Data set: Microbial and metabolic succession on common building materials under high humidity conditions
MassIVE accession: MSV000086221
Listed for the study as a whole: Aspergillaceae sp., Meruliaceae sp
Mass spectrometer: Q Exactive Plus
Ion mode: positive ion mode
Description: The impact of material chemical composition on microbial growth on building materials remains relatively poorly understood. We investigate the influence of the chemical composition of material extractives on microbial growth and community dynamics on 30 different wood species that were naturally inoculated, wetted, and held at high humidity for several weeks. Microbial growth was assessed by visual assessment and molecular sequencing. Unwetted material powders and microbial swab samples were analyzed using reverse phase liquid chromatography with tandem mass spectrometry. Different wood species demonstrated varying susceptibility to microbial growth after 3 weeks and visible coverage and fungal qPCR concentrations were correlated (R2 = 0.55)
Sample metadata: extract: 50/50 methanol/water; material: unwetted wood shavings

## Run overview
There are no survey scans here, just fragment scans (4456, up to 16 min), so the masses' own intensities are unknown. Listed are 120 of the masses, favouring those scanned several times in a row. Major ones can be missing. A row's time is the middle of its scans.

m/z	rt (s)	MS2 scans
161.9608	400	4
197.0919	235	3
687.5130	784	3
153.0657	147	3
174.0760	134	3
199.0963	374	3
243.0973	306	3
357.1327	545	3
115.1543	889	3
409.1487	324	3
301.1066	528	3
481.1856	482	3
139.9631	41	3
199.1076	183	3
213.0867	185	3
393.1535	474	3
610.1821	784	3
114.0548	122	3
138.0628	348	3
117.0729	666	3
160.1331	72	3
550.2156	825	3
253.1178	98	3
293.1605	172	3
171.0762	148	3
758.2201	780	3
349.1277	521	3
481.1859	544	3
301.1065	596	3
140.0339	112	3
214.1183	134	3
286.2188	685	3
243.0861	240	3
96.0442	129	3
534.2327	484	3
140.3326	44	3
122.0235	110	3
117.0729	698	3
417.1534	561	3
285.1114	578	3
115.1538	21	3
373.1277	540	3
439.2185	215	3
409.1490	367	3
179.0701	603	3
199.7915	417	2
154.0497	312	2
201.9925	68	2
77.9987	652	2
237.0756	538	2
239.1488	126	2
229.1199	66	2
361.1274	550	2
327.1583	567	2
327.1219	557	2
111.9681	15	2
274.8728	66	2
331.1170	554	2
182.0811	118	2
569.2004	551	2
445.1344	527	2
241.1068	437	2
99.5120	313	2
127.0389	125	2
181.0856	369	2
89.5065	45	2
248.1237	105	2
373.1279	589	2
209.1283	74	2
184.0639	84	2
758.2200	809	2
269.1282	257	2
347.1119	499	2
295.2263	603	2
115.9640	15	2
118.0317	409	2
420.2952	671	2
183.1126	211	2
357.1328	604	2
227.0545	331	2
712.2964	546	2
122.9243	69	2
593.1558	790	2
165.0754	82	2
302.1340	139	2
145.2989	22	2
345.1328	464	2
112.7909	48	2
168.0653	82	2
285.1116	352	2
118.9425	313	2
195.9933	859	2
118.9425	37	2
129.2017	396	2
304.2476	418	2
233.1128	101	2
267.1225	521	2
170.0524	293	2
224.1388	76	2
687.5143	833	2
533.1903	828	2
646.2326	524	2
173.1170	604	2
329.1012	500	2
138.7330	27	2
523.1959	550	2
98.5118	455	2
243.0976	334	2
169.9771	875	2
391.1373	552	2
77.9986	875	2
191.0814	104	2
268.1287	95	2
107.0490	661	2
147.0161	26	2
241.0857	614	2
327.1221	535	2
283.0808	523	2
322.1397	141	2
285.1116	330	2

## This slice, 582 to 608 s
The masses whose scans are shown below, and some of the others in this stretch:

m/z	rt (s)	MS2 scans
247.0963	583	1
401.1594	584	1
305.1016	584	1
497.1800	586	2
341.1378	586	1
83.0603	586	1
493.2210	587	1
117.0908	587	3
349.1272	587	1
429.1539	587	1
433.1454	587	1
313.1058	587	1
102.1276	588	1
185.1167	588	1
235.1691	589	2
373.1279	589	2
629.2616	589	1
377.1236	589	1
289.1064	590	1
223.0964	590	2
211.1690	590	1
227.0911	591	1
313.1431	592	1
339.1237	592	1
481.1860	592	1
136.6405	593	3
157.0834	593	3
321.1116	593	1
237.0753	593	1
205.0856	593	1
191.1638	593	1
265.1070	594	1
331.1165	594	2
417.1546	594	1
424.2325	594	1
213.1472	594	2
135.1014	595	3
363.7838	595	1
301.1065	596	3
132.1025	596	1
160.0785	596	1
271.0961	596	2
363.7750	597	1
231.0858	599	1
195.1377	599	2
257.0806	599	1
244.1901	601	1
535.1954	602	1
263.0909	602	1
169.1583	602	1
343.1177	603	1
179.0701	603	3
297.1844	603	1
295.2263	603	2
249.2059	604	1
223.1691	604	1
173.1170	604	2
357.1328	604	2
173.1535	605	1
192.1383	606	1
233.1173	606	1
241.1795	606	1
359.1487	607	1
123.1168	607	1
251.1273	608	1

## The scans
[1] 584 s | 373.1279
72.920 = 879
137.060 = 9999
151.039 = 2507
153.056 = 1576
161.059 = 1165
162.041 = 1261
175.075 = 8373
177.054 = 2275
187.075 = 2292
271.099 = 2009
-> C20H21O7+; most likely C20H20O7 as [M+H]+. No structure assigned.
Assigned peaks:
- 137.060 C8H9O2+
- 151.039 C8H7O3+
- 161.059 C10H9O2+
- 175.075 C11H11O2+
- 177.054 C10H9O3+
- 187.075 C12H11O2+
Possible structures for C20H20O7 [M+H]+ (probability):
- COc1cc(C2OC(=O)C3C(c4ccc(O)c(OC)c4)OCC23)ccc1O, p=0.21
- not listed, p=0.79

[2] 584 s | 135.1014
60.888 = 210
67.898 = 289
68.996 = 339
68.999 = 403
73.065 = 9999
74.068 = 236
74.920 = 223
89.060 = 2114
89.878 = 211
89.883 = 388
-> Ion formula probably C6H15O3+. The call may need more than this one scan.
Assigned peaks:
- 73.065 C4H9O+ loss of C2H6O2
- 89.060 C4H9O2+ loss of C2H6O
Possible structures for C6H14O3 [M+H]+ (probability):
- 2-(2-Ethoxyethoxy)ethanol, CCOCCOCCO, p=0.24
- not listed, p=0.76

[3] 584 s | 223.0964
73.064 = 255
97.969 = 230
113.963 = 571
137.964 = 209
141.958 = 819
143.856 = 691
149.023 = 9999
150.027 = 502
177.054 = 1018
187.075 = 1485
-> [M+H]+ of C12H14O4; best candidate, uncertain: Diethyl phthalate, CCOC(=O)c1ccccc1C(=O)OCC. Likely class: Benzene and substituted derivatives.
Assigned peaks:
- 149.023 C8H5O3+ loss of C4H10O
- 177.054 C10H9O3+ loss of C2H6O
- 187.075 C12H11O2+ loss of 2 H2O
Possible structures for C12H14O4 [M+H]+ (probability):
- Diethyl phthalate, CCOC(=O)c1ccccc1C(=O)OCC, p=0.61
- not listed, p=0.39

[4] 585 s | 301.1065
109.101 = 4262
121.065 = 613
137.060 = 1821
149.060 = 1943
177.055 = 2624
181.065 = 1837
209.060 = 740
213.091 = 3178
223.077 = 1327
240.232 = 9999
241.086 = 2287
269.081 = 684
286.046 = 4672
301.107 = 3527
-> Composition C17H17O5+; not identified further. This scan alone may not settle the call.

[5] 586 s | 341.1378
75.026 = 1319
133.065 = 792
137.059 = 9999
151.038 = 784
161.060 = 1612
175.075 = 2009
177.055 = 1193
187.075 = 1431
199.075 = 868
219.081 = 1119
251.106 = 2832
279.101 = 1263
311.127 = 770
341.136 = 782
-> Composition C20H21O5+; not identified further.
Assigned peaks:
- 133.065 C9H9O+
- 137.059 C8H9O2+
- 151.038 C8H7O3+
- 161.060 C10H9O2+
- 175.075 C11H11O2+
- 177.055 C10H9O3+
- 187.075 C12H11O2+
- 199.075 C13H11O2+
- 219.081 C16H11O+
- 251.106 C17H15O2+ loss of C3H6O3
- 279.101 C18H15O3+ loss of C2H6O2
- 311.127 C19H19O4+ loss of CH2O
- 341.136 C20H21O5+ (precursor)

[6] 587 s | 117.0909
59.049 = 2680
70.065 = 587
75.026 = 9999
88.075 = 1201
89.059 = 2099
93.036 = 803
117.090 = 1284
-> Composition C6H13O2+; not identified further. May be an in-source fragment. Some main peaks are unassigned, so the spectrum may be mixed.

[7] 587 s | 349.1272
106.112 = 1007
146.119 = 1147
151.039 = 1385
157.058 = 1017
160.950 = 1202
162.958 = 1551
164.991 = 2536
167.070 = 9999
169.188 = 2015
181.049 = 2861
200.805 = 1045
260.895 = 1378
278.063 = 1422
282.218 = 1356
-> Composition C18H21O7+; not identified further. This scan alone may not settle the call. Some main peaks are unassigned, so the spectrum may be mixed.

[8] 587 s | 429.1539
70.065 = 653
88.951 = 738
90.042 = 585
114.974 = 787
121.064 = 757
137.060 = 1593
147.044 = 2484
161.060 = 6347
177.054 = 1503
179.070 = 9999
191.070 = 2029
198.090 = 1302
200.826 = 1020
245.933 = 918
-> Ion formula probably C23H25O8+.
Assigned peaks:
- 121.064 C8H9O+
- 137.060 C8H9O2+
- 147.044 C9H7O2+
- 161.060 C10H9O2+
- 177.054 C10H9O3+
- 179.070 C10H11O3+
- 191.070 C11H11O3+

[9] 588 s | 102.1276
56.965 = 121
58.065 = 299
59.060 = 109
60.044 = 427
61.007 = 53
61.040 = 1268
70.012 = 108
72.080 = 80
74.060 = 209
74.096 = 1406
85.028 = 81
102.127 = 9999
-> [M+H]+ of C6H15N; best candidate, uncertain: Triethylamine, CCN(CC)CC.

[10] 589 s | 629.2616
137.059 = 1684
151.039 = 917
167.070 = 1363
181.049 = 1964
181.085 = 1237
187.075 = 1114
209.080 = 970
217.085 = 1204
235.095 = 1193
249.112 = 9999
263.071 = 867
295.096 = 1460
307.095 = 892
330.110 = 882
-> Tentative formulas, best first: C26H45O17+, score 0.19; C33H41O12+, score 0.09.

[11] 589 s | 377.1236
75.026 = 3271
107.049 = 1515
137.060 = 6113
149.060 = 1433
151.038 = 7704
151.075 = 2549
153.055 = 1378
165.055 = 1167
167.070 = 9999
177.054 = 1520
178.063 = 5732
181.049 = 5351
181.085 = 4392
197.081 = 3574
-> C19H21O8+; most likely C19H20O8 as [M+H]+. No structure assigned.
Assigned peaks:
- 107.049 C7H7O+
- 137.060 C8H9O2+
- 149.060 C9H9O2+
- 151.038 C8H7O3+
- 151.075 C9H11O2+
- 153.055 C8H9O3+
- 165.055 C9H9O3+
- 167.070 C9H11O3+
- 177.054 C10H9O3+
- 178.063 C10H10O3+•
- 181.049 C9H9O4+
- 181.085 C10H13O3+
- 197.081 C10H13O4+
Possible structures for C19H20O8 [M+H]+ (probability):
- COc1cc(OC)c2c(c1)OC(c1ccc(OCC(=O)O)c(O)c1)C(O)C2, p=0.19
- COC(=O)CC(c1cc(OC)c(O)c(OC)c1)c1cc2c(cc1O)OCO2, p=0.04
- not listed, p=0.77

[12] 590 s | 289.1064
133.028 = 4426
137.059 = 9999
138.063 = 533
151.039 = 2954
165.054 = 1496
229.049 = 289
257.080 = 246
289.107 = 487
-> C16H17O5+; most likely C16H16O5 as [M+H]+. No structure assigned. Likely class: Stilbenes.
Assigned peaks:
- 133.028 C8H5O2+
- 137.059 C8H9O2+
- 151.039 C8H7O3+
- 165.054 C9H9O3+
- 289.107 C16H17O5+ (precursor)
Possible structures for C16H16O5 [M+H]+ (probability):
- 1,2-bis(4-hydroxy-3-methoxyphenyl)ethanone, COc1cc(CC(=O)c2ccc(O)c(OC)c2)ccc1O, p=0.16
- COc1ccc(C(=O)Cc2ccc(O)c(OC)c2)c(O)c1, p=0.03
- not listed, p=0.81

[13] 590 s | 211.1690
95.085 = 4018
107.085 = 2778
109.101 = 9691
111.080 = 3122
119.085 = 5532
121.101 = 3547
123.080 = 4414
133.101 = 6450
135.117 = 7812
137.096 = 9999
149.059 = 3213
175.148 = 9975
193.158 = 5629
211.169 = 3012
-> C13H23O2+; most likely C13H22O2 as [M+H]+. No structure assigned.
Assigned peaks:
- 95.085 C7H11+
- 107.085 C8H11+
- 109.101 C8H13+
- 111.080 C7H11O+
- 121.101 C9H13+ loss of C4H10O2
- 123.080 C8H11O+ loss of C5H12O
- 133.101 C10H13+
- 135.117 C10H15+ loss of C3H8O2
- 137.096 C9H13O+ loss of C4H10O
- 175.148 C13H19+ loss of 2 H2O
- 193.158 C13H21O+ loss of H2O
- 211.169 C13H23O2+ (precursor)

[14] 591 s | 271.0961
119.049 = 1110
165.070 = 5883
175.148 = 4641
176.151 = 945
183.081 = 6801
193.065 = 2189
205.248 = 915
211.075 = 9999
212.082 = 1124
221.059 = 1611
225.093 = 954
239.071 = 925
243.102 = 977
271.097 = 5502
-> Composition C16H15O4+; not identified further.
Assigned peaks:
- 119.049 C8H7O+
- 165.070 C13H9+
- 183.081 C13H11O+ loss of C3H4O3
- 193.065 C14H9O+ loss of C2H6O3
- 211.075 C14H11O2+ loss of C2H4O2
- 212.082 C14H12O2+•
- 221.059 C15H9O2+
- 239.071 C15H11O3+ loss of CH4O
- 243.102 C15H15O3+ loss of CO
- 271.097 C16H15O4+ (precursor)

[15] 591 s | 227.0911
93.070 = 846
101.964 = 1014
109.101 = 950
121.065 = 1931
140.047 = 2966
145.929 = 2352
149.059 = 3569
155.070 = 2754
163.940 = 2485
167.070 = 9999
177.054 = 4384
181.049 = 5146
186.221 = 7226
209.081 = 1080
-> C11H15O5+; most likely C11H14O5 as [M+H]+. No structure assigned.
Assigned peaks:
- 93.070 C7H9+
- 109.101 C8H13+
- 121.065 C8H9O+
- 140.047 C7H8O3+•
- 149.059 C9H9O2+ loss of C2H6O3
- 155.070 C8H11O3+ loss of C3H4O2
- 167.070 C9H11O3+ loss of C2H4O2
- 177.054 C10H9O3+
- 181.049 C9H9O4+ loss of C2H6O
- 209.081 C11H13O4+ loss of H2O

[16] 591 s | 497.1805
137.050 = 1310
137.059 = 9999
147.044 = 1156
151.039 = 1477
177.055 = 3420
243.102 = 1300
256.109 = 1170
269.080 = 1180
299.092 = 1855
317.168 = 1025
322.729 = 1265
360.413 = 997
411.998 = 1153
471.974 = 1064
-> Ion formula probably C27H29O9+.
Assigned peaks:
- 137.059 C8H9O2+
- 147.044 C9H7O2+
- 151.039 C8H7O3+
- 177.055 C10H9O3+
- 243.102 C15H15O3+
- 256.109 C16H16O3+•
- 269.080 C16H13O4+
- 299.092 C17H15O5+

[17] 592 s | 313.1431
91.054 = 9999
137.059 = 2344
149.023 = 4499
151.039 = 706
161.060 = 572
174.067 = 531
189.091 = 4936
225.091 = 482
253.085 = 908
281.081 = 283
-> C19H21O4+; most likely C19H20O4 as [M+H]+. No structure assigned. This scan alone may not settle the call.
Assigned peaks:
- 91.054 C7H7+
- 137.059 C8H9O2+
- 149.023 C8H5O3+
- 151.039 C8H7O3+
- 161.060 C10H9O2+
- 189.091 C12H13O2+
- 225.091 C15H13O2+ loss of C4H8O2
- 253.085 C16H13O3+ loss of C3H8O

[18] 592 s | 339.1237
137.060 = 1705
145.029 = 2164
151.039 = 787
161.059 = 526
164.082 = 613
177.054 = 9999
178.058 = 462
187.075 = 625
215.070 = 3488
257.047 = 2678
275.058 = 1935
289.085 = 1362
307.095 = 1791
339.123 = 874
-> Ion formula probably C20H19O5+. This scan alone may not settle the call.
Assigned peaks:
- 137.060 C8H9O2+
- 145.029 C9H5O2+
- 151.039 C8H7O3+
- 161.059 C10H9O2+
- 177.054 C10H9O3+
- 187.075 C12H11O2+
- 215.070 C13H11O3+
- 289.085 C19H13O3+
- 307.095 C19H15O4+ loss of CH4O
- 339.123 C20H19O5+ (precursor)

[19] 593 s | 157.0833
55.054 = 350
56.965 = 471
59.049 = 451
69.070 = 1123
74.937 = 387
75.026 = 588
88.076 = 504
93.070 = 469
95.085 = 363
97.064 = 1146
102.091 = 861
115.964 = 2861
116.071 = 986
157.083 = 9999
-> Low-mass fragments fit 116.071 C5H10NO2+, 88.076 C4H10NO+, 59.049 C3H7O+.

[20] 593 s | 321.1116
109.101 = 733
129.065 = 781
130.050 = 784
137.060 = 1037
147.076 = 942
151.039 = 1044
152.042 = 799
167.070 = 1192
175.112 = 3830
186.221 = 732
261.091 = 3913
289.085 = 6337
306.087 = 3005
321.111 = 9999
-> Ion formula probably C20H17O4+.
Assigned peaks:
- 137.060 C8H9O2+
- 151.039 C8H7O3+
- 167.070 C9H11O3+
- 261.091 C18H13O2+ loss of C2H4O2
- 289.085 C19H13O3+ loss of CH4O
- 306.087 C19H14O4+•
- 321.111 C20H17O4+ (precursor)

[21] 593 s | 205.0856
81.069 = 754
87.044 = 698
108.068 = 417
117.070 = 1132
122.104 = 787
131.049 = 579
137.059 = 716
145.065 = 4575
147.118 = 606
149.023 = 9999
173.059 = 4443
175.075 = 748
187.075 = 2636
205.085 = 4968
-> Composition C12H13O3+; not identified further.
Assigned peaks:
- 81.069 C6H9+
- 87.044 C4H7O2+
- 117.070 C9H9+ loss of C3H4O3
- 131.049 C9H7O+ loss of C3H6O2
- 137.059 C8H9O2+ loss of C4H4O
- 145.065 C10H9O+ loss of C2H4O2
- 149.023 C8H5O3+ loss of C4H8
- 173.059 C11H9O2+ loss of CH4O
- 175.075 C11H11O2+ loss of CH2O
- 187.075 C12H11O2+ loss of H2O
- 205.085 C12H13O3+ (precursor)

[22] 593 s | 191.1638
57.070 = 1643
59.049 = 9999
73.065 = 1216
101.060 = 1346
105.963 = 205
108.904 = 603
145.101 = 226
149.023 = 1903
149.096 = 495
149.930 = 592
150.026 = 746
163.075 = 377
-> C10H23O3+; most likely C10H22O3 as [M+H]+. No structure assigned. Likely class: Organooxygen compounds.
Assigned peaks:
- 57.070 C4H9+
- 59.049 C3H7O+
- 73.065 C4H9O+
- 101.060 C5H9O2+
Possible structures for C10H22O3 [M+H]+ (probability):
- 1-(1-butoxypropan-2-yloxy)propan-2-ol, CCCCOCC(C)OCC(C)O, p=0.17
- 3-(3-butoxypropoxy)propan-1-ol, CCCCOCCCOCCCO (in silico), p=0.03
- not listed, p=0.80

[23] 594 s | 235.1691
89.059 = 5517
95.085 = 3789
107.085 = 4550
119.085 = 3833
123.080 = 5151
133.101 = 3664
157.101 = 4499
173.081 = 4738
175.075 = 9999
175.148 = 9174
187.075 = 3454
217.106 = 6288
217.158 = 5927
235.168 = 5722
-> Composition C15H23O2+; not identified further.
Assigned peaks:
- 95.085 C7H11+
- 107.085 C8H11+
- 119.085 C9H11+
- 123.080 C8H11O+
- 133.101 C10H13+
- 157.101 C12H13+
- 175.148 C13H19+ loss of C2H4O2
- 217.158 C15H21O+ loss of H2O
- 235.168 C15H23O2+ (precursor)

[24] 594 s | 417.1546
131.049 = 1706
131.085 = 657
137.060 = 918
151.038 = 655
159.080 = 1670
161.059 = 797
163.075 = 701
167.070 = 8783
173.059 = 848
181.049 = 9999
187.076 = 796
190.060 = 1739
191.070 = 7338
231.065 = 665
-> Ion formula probably C22H25O8+.
Assigned peaks:
- 131.049 C9H7O+
- 131.085 C10H11+
- 137.060 C8H9O2+
- 151.038 C8H7O3+
- 159.080 C11H11O+
- 161.059 C10H9O2+
- 163.075 C10H11O2+
- 167.070 C9H11O3+
- 173.059 C11H9O2+
- 181.049 C9H9O4+
- 187.076 C12H11O2+
- 191.070 C11H11O3+
- 231.065 C13H11O4+

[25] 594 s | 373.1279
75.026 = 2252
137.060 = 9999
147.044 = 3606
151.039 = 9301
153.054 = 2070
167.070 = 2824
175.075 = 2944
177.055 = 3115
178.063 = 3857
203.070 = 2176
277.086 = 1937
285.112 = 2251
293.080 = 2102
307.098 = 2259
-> Ion formula probably C20H21O7+.
Assigned peaks:
- 137.060 C8H9O2+
- 147.044 C9H7O2+
- 151.039 C8H7O3+
- 153.054 C8H9O3+
- 167.070 C9H11O3+
- 175.075 C11H11O2+
- 177.055 C10H9O3+
- 178.063 C10H10O3+•
- 203.070 C12H11O3+
- 277.086 C18H13O3+
- 285.112 C17H17O4+ loss of C3H4O3
- 293.080 C18H13O4+
- 307.098 C19H15O4+

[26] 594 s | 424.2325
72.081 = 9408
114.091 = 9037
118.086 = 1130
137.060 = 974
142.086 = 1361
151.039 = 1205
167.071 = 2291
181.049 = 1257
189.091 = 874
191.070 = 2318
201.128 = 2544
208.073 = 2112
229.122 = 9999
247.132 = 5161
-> C22H34NO7+; most likely C22H33NO7 as [M+H]+. No structure assigned.
Assigned peaks:
- 72.081 C4H10N+
- 114.091 C6H12NO+
- 118.086 C5H12NO2+
- 137.060 C8H9O2+
- 142.086 C7H12NO2+
- 151.039 C8H7O3+
- 167.071 C9H11O3+
- 181.049 C9H9O4+
- 189.091 C12H13O2+
- 191.070 C11H11O3+
- 201.128 C14H17O+
- 208.073 C11H12O4+•
- 229.122 C15H17O2+
- 247.132 C15H19O3+
Possible structures for C22H33NO7 [M+H]+ (probability):
- CC(=O)NC(C(=O)OC1CCC(C)(C)C2C(O)C=C3C(=O)OCC3(O)C12C)C(C)C (in silico), p=0.12
- CC(=O)NC(C(=O)OC1C(O)CC(C)(C)C2CC=C3C(=O)OCC3(O)C12C)C(C)C (in silico), p=0.05
- not listed, p=0.83

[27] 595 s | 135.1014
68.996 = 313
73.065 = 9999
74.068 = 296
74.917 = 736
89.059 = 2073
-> [M+H]+ of C6H14O3, probably 2-(2-Ethoxyethoxy)ethanol, CCOCCOCCO. Likely class: Organooxygen compounds.
Assigned peaks:
- 73.065 C4H9O+ (piece *CCOCC)
- 89.059 C4H9O2+ loss of C2H6O
Possible structures for C6H14O3 [M+H]+ (probability):
- 2-(2-Ethoxyethoxy)ethanol, CCOCCOCCO, p=0.80
- not listed, p=0.20

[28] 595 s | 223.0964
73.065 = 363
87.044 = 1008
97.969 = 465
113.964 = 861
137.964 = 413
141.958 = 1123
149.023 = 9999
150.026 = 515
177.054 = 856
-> [M+H]+ of C12H14O4; best candidate, uncertain: Diethyl phthalate, CCOC(=O)c1ccccc1C(=O)OCC. Likely class: Benzene and substituted derivatives.
Assigned peaks:
- 87.044 C4H7O2+
- 149.023 C8H5O3+ loss of C4H10O
- 177.054 C10H9O3+ loss of C2H6O
Possible structures for C12H14O4 [M+H]+ (probability):
- Diethyl phthalate, CCOC(=O)c1ccccc1C(=O)OCC, p=0.63
- not listed, p=0.37

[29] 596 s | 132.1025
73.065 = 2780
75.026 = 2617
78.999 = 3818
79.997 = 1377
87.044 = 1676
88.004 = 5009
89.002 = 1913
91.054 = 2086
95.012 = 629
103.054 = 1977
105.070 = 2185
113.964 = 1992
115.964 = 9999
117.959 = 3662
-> Ion formula probably C6H14NO2+. The call may need more than this one scan. Some main peaks are unassigned, so the spectrum may be mixed.

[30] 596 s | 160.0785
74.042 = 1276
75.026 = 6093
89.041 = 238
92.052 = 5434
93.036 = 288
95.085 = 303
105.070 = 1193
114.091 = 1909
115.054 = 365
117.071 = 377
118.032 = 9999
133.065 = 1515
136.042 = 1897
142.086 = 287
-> Ion formula probably C7H14NOS+.
Assigned peaks:
- 75.026 C3H7S+ loss of C4H7NO
- 92.052 C3H10NS+ loss of C4H4O
- 114.091 C6H12NO+ loss of CH2S
- 118.032 C4H8NOS+ loss of C3H6

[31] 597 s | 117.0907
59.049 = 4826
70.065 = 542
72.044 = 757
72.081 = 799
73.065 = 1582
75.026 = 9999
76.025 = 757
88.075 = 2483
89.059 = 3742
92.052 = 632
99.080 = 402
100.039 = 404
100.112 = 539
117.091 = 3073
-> Composition C6H13O2+; not identified further. Another ion of the same compound would help confirm this.

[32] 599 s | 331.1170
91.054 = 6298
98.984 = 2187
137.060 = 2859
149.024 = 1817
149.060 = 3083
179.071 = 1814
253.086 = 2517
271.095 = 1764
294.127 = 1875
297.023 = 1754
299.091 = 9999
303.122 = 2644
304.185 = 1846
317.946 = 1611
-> Ion formula probably C18H19O6+.
Assigned peaks:
- 91.054 C7H7+
- 137.060 C8H9O2+
- 149.024 C8H5O3+
- 149.060 C9H9O2+
- 179.071 C10H11O3+
- 253.086 C16H13O3+ loss of C2H6O3
- 271.095 C16H15O4+ loss of C2H4O2
- 299.091 C17H15O5+ loss of CH4O
- 303.122 C17H19O5+ loss of CO
Possible structures (probability):
- COc1ccc2c(c1)OC1c3cc(OC)c(OC)c(O)c3OCC21 as [M+H]+, p=0.19
- Roseopurpurin C, COC1(C)C(O)C(=O)C(C)=C2OC(=O)c3c(C)cc(O)c(C)c3OC21 as [M+H-H2O]+, p=0.06
- not listed, p=0.75

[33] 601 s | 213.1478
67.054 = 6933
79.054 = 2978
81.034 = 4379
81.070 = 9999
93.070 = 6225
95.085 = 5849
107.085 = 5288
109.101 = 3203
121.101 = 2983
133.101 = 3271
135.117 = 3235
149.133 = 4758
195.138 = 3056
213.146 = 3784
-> Composition C12H21O3+; not identified further.
Assigned peaks:
- 67.054 C5H7+
- 79.054 C6H7+
- 81.034 C5H5O+
- 81.070 C6H9+
- 93.070 C7H9+
- 95.085 C7H11+
- 107.085 C8H11+
- 109.101 C8H13+
- 121.101 C9H13+ loss of C3H8O3
- 133.101 C10H13+
- 135.117 C10H15+ loss of C2H6O3
- 149.133 C11H17+ loss of CH2O2 + H2O
- 195.138 C12H19O2+ loss of H2O
- 213.146 C12H21O3+ (precursor)

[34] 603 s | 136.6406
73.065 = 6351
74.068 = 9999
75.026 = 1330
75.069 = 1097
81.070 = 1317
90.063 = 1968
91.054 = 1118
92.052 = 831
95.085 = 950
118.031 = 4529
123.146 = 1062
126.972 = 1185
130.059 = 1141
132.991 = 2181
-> Unassigned.

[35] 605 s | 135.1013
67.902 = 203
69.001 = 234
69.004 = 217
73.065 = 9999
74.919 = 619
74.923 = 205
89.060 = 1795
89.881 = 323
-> [M+H]+ of C6H14O3, probably 2-(2-Ethoxyethoxy)ethanol, CCOCCOCCO. Likely class: Organooxygen compounds.
Assigned peaks:
- 73.065 C4H9O+ (piece *CCOCC)
- 89.060 C4H9O2+ loss of C2H6O
Possible structures for C6H14O3 [M+H]+ (probability):
- 2-(2-Ethoxyethoxy)ethanol, CCOCCOCCO, p=0.80
- not listed, p=0.20

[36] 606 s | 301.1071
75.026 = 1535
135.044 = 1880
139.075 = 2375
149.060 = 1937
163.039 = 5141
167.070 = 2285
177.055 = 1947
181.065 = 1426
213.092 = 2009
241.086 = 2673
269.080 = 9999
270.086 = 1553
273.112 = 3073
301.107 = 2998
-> Composition C17H17O5+; not identified further.
Assigned peaks:
- 135.044 C8H7O2+
- 139.075 C8H11O2+
- 149.060 C9H9O2+
- 163.039 C9H7O3+
- 167.070 C9H11O3+
- 177.055 C10H9O3+
- 181.065 C13H9O+
- 213.092 C14H13O2+ loss of C3H4O3
- 241.086 C15H13O3+ loss of C2H4O2
- 269.080 C16H13O4+ loss of CH4O
- 273.112 C16H17O4+ loss of CO
- 301.107 C17H17O5+ (precursor)

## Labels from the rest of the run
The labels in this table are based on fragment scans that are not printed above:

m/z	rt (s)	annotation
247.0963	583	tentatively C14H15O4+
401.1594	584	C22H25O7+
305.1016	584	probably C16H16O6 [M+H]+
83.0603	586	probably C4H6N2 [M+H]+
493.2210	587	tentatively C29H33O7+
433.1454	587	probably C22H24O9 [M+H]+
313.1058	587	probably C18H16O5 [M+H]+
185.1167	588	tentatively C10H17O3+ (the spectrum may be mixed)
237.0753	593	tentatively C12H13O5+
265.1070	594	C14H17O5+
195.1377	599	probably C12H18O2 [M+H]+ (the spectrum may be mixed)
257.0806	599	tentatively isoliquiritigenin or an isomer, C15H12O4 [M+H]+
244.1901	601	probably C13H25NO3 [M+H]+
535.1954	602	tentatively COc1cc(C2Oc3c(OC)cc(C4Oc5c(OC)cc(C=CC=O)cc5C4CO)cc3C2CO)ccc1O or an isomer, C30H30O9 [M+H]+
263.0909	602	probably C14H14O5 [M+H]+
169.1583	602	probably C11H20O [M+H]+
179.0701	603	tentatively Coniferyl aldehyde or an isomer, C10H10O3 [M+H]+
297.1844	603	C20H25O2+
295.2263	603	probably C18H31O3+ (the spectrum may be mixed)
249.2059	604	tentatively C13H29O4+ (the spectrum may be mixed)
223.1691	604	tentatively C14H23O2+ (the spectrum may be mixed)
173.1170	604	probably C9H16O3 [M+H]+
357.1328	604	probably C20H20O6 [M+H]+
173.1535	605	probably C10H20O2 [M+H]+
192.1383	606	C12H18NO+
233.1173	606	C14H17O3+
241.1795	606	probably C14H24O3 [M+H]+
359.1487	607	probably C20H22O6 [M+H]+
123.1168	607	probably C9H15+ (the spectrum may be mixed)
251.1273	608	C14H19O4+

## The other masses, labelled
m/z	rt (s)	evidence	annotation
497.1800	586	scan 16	tentatively C27H29O9+
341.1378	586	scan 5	C20H21O5+
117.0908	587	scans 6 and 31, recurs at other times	probably C6H13O2+ (the spectrum may be mixed) (perhaps background, or a peak's tail)
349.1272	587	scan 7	probably C18H21O7+ (the spectrum may be mixed)
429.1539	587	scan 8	tentatively C23H25O8+
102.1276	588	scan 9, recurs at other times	tentatively Triethylamine, C6H15N [M+H]+, usually a lab contaminant (perhaps background, or a peak's tail)
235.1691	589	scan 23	C15H23O2+
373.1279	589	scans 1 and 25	probably C20H20O7 [M+H]+
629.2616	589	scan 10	no label
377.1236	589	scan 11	probably C19H20O8 [M+H]+
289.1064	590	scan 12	probably C16H16O5 [M+H]+
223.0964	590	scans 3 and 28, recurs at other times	tentatively Diethyl phthalate, C12H14O4 [M+H]+, usually a lab contaminant (perhaps background, or a peak's tail)
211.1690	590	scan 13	probably C13H22O2 [M+H]+
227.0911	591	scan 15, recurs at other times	probably C11H14O5 [M+H]+ (perhaps background, or a peak's tail)
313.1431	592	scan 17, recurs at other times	probably C19H20O4 [M+H]+ (perhaps background, or a peak's tail)
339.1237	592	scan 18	tentatively C20H19O5+
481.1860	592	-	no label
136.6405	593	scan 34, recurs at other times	no label (perhaps background, or a peak's tail)
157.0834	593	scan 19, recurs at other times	no label (perhaps background, or a peak's tail)
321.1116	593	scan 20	tentatively C20H17O4+
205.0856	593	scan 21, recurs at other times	C12H13O3+ (perhaps background, or a peak's tail)
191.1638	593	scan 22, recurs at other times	probably C10H22O3 [M+H]+ (perhaps background, or a peak's tail)
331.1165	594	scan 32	tentatively C18H19O6+
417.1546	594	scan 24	tentatively C22H25O8+
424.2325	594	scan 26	probably C22H33NO7 [M+H]+
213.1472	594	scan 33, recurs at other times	C12H21O3+ (perhaps background, or a peak's tail)
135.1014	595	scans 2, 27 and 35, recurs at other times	likely 2-(2-Ethoxyethoxy)ethanol, C6H14O3 [M+H]+, usually a lab contaminant (perhaps background, or a peak's tail)
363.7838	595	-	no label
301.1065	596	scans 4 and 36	probably C17H17O5+
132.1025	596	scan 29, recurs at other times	tentatively C6H14NO2+ (the spectrum may be mixed) (perhaps background, or a peak's tail)
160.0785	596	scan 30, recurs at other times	tentatively C7H14NOS+ (perhaps background, or a peak's tail)
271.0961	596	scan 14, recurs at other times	C16H15O4+ (perhaps background, or a peak's tail)
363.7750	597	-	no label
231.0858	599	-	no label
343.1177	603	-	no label